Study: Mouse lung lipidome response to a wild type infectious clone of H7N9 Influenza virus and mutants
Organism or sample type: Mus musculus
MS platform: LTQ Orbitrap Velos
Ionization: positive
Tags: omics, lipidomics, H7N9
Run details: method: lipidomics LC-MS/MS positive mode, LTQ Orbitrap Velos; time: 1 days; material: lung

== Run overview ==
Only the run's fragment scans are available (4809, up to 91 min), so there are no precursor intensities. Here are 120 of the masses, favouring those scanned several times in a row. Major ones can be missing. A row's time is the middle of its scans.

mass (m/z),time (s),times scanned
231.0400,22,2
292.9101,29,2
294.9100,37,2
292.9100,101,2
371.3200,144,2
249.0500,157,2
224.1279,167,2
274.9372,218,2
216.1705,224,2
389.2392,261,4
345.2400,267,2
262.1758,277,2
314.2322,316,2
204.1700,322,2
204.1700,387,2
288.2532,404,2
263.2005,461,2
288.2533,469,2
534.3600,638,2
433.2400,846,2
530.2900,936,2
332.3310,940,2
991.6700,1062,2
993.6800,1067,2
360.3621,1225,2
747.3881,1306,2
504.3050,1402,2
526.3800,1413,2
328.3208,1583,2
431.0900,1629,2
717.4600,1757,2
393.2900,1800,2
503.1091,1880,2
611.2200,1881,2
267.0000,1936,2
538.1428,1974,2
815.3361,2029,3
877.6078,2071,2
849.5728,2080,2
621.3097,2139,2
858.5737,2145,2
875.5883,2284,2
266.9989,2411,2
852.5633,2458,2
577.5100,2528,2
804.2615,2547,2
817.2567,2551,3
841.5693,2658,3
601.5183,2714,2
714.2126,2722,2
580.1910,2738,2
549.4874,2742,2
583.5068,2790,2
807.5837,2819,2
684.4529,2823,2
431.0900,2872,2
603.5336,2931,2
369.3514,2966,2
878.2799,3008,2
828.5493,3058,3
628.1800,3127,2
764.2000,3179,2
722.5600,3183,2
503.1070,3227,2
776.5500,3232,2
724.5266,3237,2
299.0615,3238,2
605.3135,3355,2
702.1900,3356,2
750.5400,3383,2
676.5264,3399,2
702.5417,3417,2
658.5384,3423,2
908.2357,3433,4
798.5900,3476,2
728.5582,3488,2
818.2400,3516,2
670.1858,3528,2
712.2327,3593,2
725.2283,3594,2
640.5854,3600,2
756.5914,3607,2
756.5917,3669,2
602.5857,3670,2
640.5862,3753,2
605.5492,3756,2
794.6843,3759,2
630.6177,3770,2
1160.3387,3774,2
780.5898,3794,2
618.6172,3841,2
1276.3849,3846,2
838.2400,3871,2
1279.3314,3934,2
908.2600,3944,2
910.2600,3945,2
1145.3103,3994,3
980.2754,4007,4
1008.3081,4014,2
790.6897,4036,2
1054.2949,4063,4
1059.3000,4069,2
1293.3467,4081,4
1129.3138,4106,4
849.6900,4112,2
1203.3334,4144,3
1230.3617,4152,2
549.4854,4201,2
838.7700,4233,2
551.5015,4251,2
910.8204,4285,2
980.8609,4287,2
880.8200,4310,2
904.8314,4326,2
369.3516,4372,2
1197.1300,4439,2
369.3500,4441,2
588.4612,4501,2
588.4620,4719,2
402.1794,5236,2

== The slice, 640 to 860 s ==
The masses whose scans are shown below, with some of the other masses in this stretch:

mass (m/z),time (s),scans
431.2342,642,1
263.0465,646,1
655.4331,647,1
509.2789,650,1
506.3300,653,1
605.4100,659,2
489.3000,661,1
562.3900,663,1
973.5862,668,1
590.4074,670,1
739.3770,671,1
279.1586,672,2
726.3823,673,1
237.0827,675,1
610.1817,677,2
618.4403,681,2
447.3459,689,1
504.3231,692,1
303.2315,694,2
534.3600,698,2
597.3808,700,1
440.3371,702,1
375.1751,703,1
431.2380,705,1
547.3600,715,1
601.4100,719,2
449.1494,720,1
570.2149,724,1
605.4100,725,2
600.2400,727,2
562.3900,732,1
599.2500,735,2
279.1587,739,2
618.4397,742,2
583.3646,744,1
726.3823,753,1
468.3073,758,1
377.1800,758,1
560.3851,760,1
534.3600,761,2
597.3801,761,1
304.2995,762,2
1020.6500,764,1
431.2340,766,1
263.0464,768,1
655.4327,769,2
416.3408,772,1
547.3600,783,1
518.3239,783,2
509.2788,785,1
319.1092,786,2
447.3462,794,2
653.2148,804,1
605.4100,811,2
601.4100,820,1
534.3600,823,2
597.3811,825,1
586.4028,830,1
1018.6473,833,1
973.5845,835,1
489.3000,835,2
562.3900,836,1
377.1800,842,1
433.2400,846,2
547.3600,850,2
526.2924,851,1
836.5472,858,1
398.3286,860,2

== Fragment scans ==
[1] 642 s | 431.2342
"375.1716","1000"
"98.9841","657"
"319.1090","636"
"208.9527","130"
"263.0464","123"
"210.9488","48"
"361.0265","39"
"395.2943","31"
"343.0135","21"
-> Losses from the precursor: C4H8 to 375.1716. Formula candidates: C25H36O4P+, score 0.34.

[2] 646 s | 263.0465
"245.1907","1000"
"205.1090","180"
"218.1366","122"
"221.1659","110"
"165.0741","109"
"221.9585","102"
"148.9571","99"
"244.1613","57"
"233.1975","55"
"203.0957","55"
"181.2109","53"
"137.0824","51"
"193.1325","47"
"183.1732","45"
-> Ion formula probably C13H12O4P+. A better scan would help confirm this. Some main peaks are unassigned, so the spectrum may be mixed.

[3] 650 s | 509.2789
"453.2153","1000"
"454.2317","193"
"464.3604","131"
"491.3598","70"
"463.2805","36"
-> C29H43NaO4P+; most likely C29H43O4P as [M+Na]+. No structure assigned. Another ion of the same compound would help confirm this.
Fragment ions: 453.2153: C25H35NaO4P+

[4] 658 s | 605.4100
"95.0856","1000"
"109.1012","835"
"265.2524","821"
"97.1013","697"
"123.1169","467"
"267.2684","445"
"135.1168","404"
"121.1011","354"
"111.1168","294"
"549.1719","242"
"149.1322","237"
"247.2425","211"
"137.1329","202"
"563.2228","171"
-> By mass alone: 149.1322 C11H17+, 137.1329 C10H17+, 135.1168 C10H15+, 123.1169 C9H15+, 121.1011 C9H13+, 111.1168 C8H15+, 109.1012 C8H13+, 97.1013 C7H13+, 95.0856 C7H11+.

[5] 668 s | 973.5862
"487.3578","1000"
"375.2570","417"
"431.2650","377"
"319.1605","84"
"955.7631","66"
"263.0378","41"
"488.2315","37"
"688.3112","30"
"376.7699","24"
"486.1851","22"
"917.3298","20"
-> C58H87O8P2+; most likely C29H43O4P as [2M+H]+. No structure assigned. Another ion of the same compound would help confirm this.
Fragment ions: 487.3578: C34H47O2+

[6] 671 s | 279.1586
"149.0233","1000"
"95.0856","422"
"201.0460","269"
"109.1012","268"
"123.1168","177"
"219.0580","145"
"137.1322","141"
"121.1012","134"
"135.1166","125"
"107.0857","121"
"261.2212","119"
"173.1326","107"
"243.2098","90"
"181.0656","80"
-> C16H23O4+; most likely C16H22O4 as [M+H]+. No structure assigned. Likely class: Benzene and substituted derivatives.
Fragment ions: 95.0856: C7H11+; 107.0857: C8H11+; 109.1012: C8H13+; 121.1012: C9H13+; 123.1168: C9H15+; 135.1166: C10H15+; 137.1322: C10H17+; 149.0233: C8H5O3+; 173.1326: C13H17+; 181.0656: C13H9O+

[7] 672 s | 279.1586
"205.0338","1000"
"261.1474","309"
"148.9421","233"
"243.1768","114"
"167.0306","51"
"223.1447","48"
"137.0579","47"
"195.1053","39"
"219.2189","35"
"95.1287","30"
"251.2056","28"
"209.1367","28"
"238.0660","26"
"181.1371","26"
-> Ion formula probably C16H23O4+. Some main peaks are unassigned, so the spectrum may be mixed.

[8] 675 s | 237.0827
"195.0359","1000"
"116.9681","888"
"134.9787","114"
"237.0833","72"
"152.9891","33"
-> Likely inorganic or metal-containing ion.

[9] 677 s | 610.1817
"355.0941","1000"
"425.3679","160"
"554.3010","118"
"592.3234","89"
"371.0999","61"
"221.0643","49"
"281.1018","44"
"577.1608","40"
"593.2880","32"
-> Likely siloxane background ion. A better scan would help confirm this.

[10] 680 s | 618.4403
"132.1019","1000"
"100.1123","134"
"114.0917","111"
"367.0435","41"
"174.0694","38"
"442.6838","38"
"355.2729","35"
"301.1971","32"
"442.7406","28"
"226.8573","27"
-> By mass alone: 132.1019 C6H14NO2+, 114.0917 C6H12NO+, 100.1123 C6H14N+.

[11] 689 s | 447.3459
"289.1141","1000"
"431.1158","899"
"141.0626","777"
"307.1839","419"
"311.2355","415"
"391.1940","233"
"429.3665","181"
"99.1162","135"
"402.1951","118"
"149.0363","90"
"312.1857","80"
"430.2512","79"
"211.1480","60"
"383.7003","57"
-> Ion formula probably C28H47O4+. Some main peaks are unassigned, so the spectrum may be mixed.

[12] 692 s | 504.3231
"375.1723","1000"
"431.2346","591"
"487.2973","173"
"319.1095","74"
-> Ion formula probably C29H47NO4P+.
Chance of each structure for C29H43O4P [M+NH4]+: CC(C)(C)c1cc2c(c(C(C)(C)C)c1)OP(=O)(O)Oc1c(cc(C(C)(C)C)cc1C(C)(C)C)C2, p=0.39; not listed, p=0.61
Fragment ions: 319.1095: C17H20O4P+; 375.1723: C21H28O4P+; 431.2346: C25H36O4P+; 487.2973: C29H44O4P+

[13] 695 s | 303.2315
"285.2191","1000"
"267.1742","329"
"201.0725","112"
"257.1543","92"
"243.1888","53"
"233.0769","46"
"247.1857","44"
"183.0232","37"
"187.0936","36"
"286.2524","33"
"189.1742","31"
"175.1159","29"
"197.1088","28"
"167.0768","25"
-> Ion formula probably C20H31O2+.

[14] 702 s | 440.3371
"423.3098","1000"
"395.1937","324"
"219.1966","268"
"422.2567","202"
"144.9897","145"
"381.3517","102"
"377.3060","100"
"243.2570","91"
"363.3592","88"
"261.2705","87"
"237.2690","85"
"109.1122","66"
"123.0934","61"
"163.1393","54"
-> Ion formula probably C25H46NO5+.
Chance of each structure for C25H42O5 [M+NH4]+: Amphidinolide T1, C=C1CC(CCC)OC(=O)C(C)CCCCC2OC(CC(=O)C(O)C(C)C1)CC2C, p=0.07; Amphidinolide T4, C=C1CC(CCC)OC(=O)C(C)CCCCC2OC(CC(O)C(=O)C(C)C1)CC2C, p=0.03; not listed, p=0.90
Fragment ions: 219.1966: C12H27O3+; 377.3060: C24H41O3+; 423.3098: C25H43O5+

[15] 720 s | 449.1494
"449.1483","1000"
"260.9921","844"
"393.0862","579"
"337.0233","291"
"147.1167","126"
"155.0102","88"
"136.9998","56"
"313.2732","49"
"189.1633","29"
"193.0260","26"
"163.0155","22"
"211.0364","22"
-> Losses from the precursor: C4H8 to 393.0862. By mass alone: 147.1167 C11H15+. Formula candidates: C19H31O8P2+, score 0.09.

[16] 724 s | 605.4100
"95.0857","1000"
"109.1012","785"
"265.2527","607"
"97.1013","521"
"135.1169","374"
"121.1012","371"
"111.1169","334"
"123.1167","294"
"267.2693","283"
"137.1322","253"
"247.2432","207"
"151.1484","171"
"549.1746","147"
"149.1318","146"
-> By mass alone: 151.1484 C11H19+, 149.1318 C11H17+, 137.1322 C10H17+, 135.1169 C10H15+, 123.1167 C9H15+, 121.1012 C9H13+, 111.1169 C8H15+, 109.1012 C8H13+, 97.1013 C7H13+, 95.0857 C7H11+.

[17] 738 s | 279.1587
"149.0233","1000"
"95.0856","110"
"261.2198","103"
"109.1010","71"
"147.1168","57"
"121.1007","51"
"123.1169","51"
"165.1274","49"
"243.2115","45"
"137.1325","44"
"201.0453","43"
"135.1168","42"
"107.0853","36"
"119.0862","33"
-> C16H23O4+; most likely C16H22O4 as [M+H]+. No structure assigned. Likely class: Benzene and substituted derivatives.
Fragment ions: 95.0856: C7H11+; 109.1010: C8H13+; 121.1007: C9H13+; 123.1169: C9H15+; 135.1168: C10H15+; 137.1325: C10H17+; 147.1168: C11H15+; 149.0233: C8H5O3+; 165.1274: C11H17O+

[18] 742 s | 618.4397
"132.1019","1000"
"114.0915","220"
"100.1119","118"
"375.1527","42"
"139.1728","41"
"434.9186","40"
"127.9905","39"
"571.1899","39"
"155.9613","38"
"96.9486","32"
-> By mass alone: 132.1019 C6H14NO2+, 114.0915 C6H12NO+, 100.1119 C6H14N+.

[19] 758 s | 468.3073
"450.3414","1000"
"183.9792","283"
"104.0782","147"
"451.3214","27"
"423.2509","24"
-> Ion formula probably C22H47NO7P+. Some main peaks are unassigned, so the spectrum may be mixed.

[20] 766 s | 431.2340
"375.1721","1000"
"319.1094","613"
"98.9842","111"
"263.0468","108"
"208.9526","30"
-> Losses from the precursor: C4H8 to 375.1721. Formula candidates: C25H36O4P+, score 0.28.

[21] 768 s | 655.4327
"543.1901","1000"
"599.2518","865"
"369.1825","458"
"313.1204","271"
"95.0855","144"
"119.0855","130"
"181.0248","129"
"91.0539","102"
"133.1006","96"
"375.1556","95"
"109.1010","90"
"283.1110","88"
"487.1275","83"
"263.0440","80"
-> By mass alone: 133.1006 C10H13+, 119.0855 C9H11+, 109.1010 C8H13+, 95.0855 C7H11+, 91.0539 C7H7+.

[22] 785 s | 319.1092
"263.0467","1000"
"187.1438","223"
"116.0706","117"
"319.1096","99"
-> Losses from the precursor: C4H8 to 263.0467. By mass alone: 116.0706 C5H10NO2+.

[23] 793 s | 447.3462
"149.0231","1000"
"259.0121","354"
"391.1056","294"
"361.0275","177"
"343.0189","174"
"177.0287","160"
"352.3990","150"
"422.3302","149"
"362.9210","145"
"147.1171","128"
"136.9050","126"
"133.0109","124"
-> Tentatively Didecyl phthalate, CCCCCCCCCCOC(=O)c1ccccc1C(=O)OCCCCCCCCCC or a related isomer (C28H46O4, [M+H]+).

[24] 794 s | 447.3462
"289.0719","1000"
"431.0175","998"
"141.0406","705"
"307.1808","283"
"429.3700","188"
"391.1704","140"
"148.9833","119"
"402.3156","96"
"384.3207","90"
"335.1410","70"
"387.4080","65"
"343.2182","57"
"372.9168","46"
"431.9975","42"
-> Ion formula C28H47O4+; adduct and structure open. A better scan would help confirm this. Some main peaks are unassigned, so the spectrum may be mixed.

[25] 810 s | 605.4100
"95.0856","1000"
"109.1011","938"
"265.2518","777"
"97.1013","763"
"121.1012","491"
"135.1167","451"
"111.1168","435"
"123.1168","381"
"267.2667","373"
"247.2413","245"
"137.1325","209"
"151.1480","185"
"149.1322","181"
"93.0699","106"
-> By mass alone: 151.1480 C11H19+, 149.1322 C11H17+, 137.1325 C10H17+, 135.1167 C10H15+, 123.1168 C9H15+, 121.1012 C9H13+, 111.1168 C8H15+, 109.1011 C8H13+, 97.1013 C7H13+, 95.0856 C7H11+, 93.0699 C7H9+.

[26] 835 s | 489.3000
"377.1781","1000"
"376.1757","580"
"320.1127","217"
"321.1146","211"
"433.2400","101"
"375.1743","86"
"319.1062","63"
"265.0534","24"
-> Losses from the precursor: C4H8 to 433.2400.

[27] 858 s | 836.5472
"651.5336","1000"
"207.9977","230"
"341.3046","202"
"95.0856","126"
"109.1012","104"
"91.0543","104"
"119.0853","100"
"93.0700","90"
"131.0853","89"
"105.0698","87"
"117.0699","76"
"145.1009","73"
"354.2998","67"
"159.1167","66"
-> [M+H]+ of PS 40:6, C46H78NO10P; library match, given at the level the spectrum supports. Belongs to phosphatidylserine.
Fragment ions: 91.0543: C7H7+; 93.0700: C7H9+; 95.0856: C7H11+; 105.0698: C8H9+; 109.1012: C8H13+; 117.0699: C9H9+; 119.0853: C9H11+; 131.0853: C10H11+; 145.1009: C11H13+; 159.1167: C12H15+; 341.3046: C21H41O3+; 354.2998: C21H40NO3+

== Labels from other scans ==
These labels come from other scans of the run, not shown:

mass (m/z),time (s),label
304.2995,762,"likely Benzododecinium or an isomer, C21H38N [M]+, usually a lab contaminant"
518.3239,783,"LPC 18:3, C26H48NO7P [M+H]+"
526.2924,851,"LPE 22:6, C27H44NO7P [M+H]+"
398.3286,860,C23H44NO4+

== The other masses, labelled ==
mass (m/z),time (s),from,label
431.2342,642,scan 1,unknown
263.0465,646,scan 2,tentatively C13H12O4P+ (the spectrum may be mixed)
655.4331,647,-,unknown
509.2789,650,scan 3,probably C29H43O4P [M+Na]+
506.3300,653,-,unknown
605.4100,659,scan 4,unknown
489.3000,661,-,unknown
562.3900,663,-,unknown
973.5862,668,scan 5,probably C29H43O4P [2M+H]+
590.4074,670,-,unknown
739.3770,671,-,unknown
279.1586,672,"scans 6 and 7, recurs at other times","probably C16H22O4 [M+H]+ (perhaps background, or a peak's tail)"
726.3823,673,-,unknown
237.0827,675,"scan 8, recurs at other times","probably an inorganic or metal-containing ion (perhaps background, or a peak's tail)"
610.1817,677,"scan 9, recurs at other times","probably a siloxane background ion (perhaps background, or a peak's tail)"
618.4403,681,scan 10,unknown
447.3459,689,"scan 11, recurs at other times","tentatively C28H47O4+ (the spectrum may be mixed) (perhaps background, or a peak's tail)"
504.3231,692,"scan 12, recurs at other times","tentatively C29H47NO4P+ (perhaps background, or a peak's tail)"
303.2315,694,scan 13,tentatively C20H31O2+
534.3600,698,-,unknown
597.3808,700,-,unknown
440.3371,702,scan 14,tentatively C25H46NO5+
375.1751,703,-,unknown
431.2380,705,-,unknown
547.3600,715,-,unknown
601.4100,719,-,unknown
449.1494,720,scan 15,unknown
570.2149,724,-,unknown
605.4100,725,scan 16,unknown
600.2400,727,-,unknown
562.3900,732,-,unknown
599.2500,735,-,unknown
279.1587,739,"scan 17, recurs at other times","probably C16H22O4 [M+H]+ (perhaps background, or a peak's tail)"
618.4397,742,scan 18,unknown
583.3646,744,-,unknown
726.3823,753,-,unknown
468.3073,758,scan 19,tentatively C22H47NO7P+ (the spectrum may be mixed)
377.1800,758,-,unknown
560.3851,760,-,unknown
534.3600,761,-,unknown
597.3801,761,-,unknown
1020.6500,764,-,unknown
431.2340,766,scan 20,unknown
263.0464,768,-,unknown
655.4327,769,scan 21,unknown
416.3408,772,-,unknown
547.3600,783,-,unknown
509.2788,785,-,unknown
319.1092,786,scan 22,unknown
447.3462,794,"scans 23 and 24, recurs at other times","tentatively Didecyl phthalate or an isomer, C28H46O4 [M+H]+, usually a lab contaminant (perhaps background, or a peak's tail)"
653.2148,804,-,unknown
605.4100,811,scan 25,unknown
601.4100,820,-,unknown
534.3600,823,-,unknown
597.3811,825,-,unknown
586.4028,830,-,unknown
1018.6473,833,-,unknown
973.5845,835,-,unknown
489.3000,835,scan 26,unknown
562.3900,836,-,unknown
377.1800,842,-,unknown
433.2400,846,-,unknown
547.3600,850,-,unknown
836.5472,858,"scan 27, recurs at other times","putatively PS 40:6, C46H78NO10P [M+H]+ (perhaps background, or a peak's tail)"